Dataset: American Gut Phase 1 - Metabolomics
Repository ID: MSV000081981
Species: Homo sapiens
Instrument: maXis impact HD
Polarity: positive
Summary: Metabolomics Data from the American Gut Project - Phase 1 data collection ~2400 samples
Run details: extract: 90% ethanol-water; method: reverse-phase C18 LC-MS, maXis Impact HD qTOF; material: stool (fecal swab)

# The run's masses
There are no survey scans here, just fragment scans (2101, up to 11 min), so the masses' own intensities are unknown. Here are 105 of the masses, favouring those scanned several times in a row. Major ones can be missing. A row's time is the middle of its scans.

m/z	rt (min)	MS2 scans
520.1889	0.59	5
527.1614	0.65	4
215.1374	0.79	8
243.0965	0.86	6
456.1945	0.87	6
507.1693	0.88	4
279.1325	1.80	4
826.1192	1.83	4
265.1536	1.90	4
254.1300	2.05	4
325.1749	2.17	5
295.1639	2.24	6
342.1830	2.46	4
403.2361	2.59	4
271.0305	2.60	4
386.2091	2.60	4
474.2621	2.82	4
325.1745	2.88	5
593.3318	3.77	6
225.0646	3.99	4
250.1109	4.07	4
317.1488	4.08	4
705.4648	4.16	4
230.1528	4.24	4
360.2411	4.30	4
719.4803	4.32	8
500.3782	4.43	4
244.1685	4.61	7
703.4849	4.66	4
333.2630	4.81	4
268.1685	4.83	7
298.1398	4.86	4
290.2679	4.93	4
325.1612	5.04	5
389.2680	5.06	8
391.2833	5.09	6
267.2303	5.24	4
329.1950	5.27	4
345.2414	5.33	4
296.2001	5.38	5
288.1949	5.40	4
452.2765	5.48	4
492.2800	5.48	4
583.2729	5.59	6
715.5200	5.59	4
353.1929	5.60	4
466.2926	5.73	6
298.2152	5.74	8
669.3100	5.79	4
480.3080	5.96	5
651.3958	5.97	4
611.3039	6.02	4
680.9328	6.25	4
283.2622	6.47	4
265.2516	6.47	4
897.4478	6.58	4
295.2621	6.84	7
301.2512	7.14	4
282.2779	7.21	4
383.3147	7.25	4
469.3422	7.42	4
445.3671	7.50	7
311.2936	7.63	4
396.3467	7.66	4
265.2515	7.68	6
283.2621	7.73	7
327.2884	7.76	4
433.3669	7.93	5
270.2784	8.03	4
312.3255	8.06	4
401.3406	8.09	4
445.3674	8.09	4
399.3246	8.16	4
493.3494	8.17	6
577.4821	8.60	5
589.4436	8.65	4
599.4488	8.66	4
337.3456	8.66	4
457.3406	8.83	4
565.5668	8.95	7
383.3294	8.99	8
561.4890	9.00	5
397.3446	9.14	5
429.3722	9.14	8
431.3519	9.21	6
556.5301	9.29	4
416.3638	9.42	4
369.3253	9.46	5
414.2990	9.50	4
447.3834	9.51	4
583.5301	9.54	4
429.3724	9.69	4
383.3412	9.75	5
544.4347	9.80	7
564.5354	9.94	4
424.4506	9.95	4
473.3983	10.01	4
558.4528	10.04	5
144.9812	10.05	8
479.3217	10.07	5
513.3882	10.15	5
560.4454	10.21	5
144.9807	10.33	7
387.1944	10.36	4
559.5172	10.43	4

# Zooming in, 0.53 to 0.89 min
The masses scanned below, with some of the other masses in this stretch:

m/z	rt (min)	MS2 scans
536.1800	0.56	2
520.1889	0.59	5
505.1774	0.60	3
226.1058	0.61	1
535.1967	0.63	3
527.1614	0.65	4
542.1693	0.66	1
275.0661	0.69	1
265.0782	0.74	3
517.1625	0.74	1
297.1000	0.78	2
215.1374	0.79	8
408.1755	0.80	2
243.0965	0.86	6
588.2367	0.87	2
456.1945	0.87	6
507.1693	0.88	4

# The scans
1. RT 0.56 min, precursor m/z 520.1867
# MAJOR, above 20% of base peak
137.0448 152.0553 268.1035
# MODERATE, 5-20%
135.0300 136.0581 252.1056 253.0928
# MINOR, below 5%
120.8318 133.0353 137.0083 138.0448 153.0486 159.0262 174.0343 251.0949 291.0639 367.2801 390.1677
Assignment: Formula candidates: C19H30N5O12+, score 0.25. Fragments with one fitting formula: 137.0448 C5H5N4O+.

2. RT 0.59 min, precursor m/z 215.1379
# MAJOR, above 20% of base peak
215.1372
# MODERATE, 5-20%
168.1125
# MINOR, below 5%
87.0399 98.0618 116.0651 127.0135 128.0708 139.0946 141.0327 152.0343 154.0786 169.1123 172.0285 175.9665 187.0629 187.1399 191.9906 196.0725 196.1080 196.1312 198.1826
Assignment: Best ion formula, uncertain: C10H19N2O3+. This scan alone may not settle the call.

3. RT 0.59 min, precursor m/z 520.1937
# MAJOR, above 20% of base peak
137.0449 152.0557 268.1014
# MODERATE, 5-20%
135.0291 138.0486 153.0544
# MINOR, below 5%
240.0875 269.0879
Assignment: Fragments with one fitting formula: 137.0449 C5H5N4O+, 135.0291 C5H3N4O+.

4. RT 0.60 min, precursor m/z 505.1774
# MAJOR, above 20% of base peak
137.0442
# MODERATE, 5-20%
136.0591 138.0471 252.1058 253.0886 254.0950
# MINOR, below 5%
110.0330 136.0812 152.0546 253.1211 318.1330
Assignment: Best ion formula, uncertain: C20H25N8O8+. Likely class: Purine nucleosides.
Peaks:
  m/z 136.0591 C4H10NO4+
  m/z 252.1058 C9H18NO7+

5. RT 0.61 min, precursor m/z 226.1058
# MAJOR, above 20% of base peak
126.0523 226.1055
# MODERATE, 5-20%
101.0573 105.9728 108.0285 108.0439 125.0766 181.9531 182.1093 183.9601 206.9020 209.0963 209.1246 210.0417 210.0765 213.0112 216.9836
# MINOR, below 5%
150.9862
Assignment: The ion is C11H16NO4+. This scan alone may not settle the call.

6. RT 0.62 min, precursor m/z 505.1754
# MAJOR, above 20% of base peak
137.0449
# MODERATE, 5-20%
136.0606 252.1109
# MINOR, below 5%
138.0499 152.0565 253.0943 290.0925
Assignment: Best ion formula, uncertain: C20H25N8O8+. Likely class: Purine nucleosides.
Peaks:
  m/z 136.0606 C5H6N5+
  m/z 137.0449 C5H5N4O+
  m/z 252.1109 C15H14N3O+
  m/z 253.0943 C15H13N2O2+

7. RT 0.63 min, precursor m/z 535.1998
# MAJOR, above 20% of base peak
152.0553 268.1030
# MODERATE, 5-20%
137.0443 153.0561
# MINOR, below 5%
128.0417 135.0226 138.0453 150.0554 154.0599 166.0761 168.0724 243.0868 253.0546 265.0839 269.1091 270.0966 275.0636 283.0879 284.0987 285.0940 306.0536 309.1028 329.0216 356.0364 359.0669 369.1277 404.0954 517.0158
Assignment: Best ion formula, uncertain: C20H27N10O8+. This ion alone may not settle the call.
Peaks:
  m/z 152.0553 C5H6N5O+
  m/z 253.0546 C9H9N4O5+
  m/z 270.0966 C13H12N5O2+

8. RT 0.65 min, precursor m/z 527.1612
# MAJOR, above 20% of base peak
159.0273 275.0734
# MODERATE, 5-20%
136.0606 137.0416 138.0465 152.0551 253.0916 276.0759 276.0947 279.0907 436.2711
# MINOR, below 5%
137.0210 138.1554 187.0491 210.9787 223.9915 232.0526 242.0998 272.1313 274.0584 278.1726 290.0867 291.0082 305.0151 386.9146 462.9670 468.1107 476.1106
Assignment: The ion is C20H24N8NaO8+.
Peaks:
  m/z 136.0606 C5H6N5+

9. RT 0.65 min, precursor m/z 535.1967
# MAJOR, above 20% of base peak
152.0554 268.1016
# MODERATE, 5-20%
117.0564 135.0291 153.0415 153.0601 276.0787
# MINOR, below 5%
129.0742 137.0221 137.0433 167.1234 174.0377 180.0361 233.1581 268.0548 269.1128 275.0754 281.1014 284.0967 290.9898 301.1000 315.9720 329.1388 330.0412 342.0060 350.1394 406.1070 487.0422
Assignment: Best ion formula, uncertain: C20H27N10O8+. This ion alone may not settle the call.
Peaks:
  m/z 135.0291 C5H3N4O+
  m/z 137.0221 C7H5O3+
  m/z 152.0554 C5H6N5O+
  m/z 153.0415 C7H7NO3+•
  m/z 233.1581 C9H21N4O3+
  m/z 269.1128 C13H13N6O+
  m/z 281.1014 C15H13N4O2+

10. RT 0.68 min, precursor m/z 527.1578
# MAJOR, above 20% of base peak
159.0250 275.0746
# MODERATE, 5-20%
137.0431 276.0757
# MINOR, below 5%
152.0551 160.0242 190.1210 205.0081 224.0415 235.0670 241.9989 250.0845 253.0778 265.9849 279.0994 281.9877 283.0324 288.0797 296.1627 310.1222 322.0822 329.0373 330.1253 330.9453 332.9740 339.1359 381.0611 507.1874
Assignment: The ion is C20H24N8NaO8+. This scan alone may not settle the call.
Peaks:
  m/z 152.0551 C5H6N5O+

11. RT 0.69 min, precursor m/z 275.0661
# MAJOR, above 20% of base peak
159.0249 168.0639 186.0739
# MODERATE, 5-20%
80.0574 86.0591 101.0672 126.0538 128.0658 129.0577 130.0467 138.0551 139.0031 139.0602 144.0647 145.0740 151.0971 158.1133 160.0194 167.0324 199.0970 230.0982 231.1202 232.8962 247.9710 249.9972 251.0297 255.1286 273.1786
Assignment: Fragments with one fitting formula: 139.0602 C5H7N4O+, 126.0538 C6H8NO2+.

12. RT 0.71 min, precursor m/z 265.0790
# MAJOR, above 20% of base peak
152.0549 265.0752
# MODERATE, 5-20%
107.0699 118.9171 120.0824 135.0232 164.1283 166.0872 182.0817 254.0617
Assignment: Ion C10H14N2NaO5+, likely [M+Na]+ of C10H14N2O5; structure open. This ion alone may not settle the call.
Peaks:
  m/z 107.0699 C4H11O3+
  m/z 152.0549 C4H10NO5+
  m/z 265.0752 C10H14N2NaO5+ (precursor)

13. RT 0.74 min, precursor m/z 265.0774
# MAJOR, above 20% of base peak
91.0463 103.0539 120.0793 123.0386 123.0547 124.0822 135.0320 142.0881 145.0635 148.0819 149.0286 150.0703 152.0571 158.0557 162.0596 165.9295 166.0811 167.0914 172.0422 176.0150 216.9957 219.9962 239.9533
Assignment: Fragments with one fitting formula: 123.0547 C6H7N2O+.

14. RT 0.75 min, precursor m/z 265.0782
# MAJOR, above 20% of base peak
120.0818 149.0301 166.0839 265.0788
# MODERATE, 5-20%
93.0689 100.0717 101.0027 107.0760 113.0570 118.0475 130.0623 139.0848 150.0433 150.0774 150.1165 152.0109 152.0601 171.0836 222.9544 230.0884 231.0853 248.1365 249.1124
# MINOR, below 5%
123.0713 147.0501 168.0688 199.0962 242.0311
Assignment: The ion is C10H14N2NaO5+. This ion alone may not settle the call.

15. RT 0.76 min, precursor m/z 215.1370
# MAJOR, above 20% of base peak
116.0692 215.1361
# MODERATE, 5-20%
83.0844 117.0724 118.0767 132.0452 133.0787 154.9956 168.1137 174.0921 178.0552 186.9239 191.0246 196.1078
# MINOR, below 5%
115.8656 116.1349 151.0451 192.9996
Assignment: Ion C10H19N2O3+, likely [M+H]+ of C10H18N2O3; structure open. Likely class: Carboxylic acids and derivatives. This scan alone may not settle the call.
Peaks:
  m/z 83.0844 C6H11+
  m/z 116.0692 C5H10NO2+ loss of C5H9NO
  m/z 215.1361 C10H19N2O3+ (precursor)

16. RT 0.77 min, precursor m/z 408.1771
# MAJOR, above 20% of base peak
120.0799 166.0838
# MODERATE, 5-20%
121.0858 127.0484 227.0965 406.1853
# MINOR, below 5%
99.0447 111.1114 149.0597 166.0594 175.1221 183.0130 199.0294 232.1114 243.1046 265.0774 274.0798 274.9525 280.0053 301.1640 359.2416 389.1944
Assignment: Ion C17H23FN7O4+; neutral C17H22FN7O4, RDBE 10; structure open.
Peaks:
  m/z 120.0799 C8H10N+
  m/z 127.0484 C5H7N2O2+
  m/z 227.0965 C14H12FN2+
  m/z 274.0798 C13H12N3O4+

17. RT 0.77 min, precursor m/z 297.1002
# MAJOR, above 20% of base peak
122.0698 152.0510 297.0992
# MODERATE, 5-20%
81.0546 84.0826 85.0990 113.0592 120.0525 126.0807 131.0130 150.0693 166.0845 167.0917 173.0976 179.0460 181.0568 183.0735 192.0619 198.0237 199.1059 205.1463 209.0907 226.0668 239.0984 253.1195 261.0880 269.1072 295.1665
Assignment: Fragments with one fitting formula: 122.0698 C6H8N3+, 113.0592 C6H9O2+.

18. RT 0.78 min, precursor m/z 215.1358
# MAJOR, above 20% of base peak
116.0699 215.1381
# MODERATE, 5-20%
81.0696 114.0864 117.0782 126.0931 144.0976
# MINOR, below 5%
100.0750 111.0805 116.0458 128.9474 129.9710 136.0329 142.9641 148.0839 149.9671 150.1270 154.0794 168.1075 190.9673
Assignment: Unassigned.

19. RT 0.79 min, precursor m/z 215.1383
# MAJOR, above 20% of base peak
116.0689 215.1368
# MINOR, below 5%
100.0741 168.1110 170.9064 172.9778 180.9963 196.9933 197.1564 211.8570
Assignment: Ion C10H19N2O3+, likely [M+H]+ of C10H18N2O3; structure open. Likely class: Carboxylic acids and derivatives.
Possible structures for C10H18N2O3 [M+H]+ (probability):
  Valylproline, CC(C)C(N)C(=O)N1CCCC1C(=O)O 30%
  something else 70%
Peaks:
  m/z 116.0689 C5H10NO2+ loss of C5H9NO
  m/z 215.1368 C10H19N2O3+ (precursor)

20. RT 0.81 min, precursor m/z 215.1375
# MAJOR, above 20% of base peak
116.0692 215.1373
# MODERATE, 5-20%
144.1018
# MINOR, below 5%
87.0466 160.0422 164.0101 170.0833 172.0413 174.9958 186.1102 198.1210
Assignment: Ion C10H19N2O3+, likely [M+H]+ of C10H18N2O3; structure open. Likely class: Carboxylic acids and derivatives. This scan alone may not settle the call.
Peaks:
  m/z 116.0692 C5H10NO2+ loss of C5H9NO
  m/z 215.1373 C10H19N2O3+ (precursor)

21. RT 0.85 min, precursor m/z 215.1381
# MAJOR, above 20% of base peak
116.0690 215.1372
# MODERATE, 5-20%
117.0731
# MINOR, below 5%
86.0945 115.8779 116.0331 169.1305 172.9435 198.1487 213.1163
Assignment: Ion C10H19N2O3+, likely [M+H]+ of C10H18N2O3; structure open. Likely class: Carboxylic acids and derivatives. This scan alone may not settle the call.
Peaks:
  m/z 116.0690 C5H10NO2+ loss of C5H9NO
  m/z 215.1372 C10H19N2O3+ (precursor)

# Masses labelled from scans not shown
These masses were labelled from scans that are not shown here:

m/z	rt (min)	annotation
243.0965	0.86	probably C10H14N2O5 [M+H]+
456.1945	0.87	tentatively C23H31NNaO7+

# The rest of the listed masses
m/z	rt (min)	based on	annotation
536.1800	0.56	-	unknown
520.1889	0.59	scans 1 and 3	unknown
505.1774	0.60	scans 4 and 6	tentatively C20H25N8O8+
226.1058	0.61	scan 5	probably C11H16NO4+
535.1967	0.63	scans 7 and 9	tentatively C20H27N10O8+
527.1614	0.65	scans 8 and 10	C20H24N8NaO8+
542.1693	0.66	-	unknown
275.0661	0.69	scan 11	unknown
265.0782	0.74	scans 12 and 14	probably C10H14N2O5 [M+Na]+
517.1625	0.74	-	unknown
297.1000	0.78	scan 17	unknown
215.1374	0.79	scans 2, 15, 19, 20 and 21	probably C10H18N2O3 [M+H]+
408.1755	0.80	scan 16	C17H23FN7O4+
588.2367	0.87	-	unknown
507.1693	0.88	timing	probably [2M+Na]+ of the molecule that gives 243.0965 (C10H14N2O5)

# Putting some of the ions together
- At 0.86 min, 2 masses probably come from one molecule, C10H14N2O5: 243.0965 [M+H]+ and 507.1693 [2M+Na]+.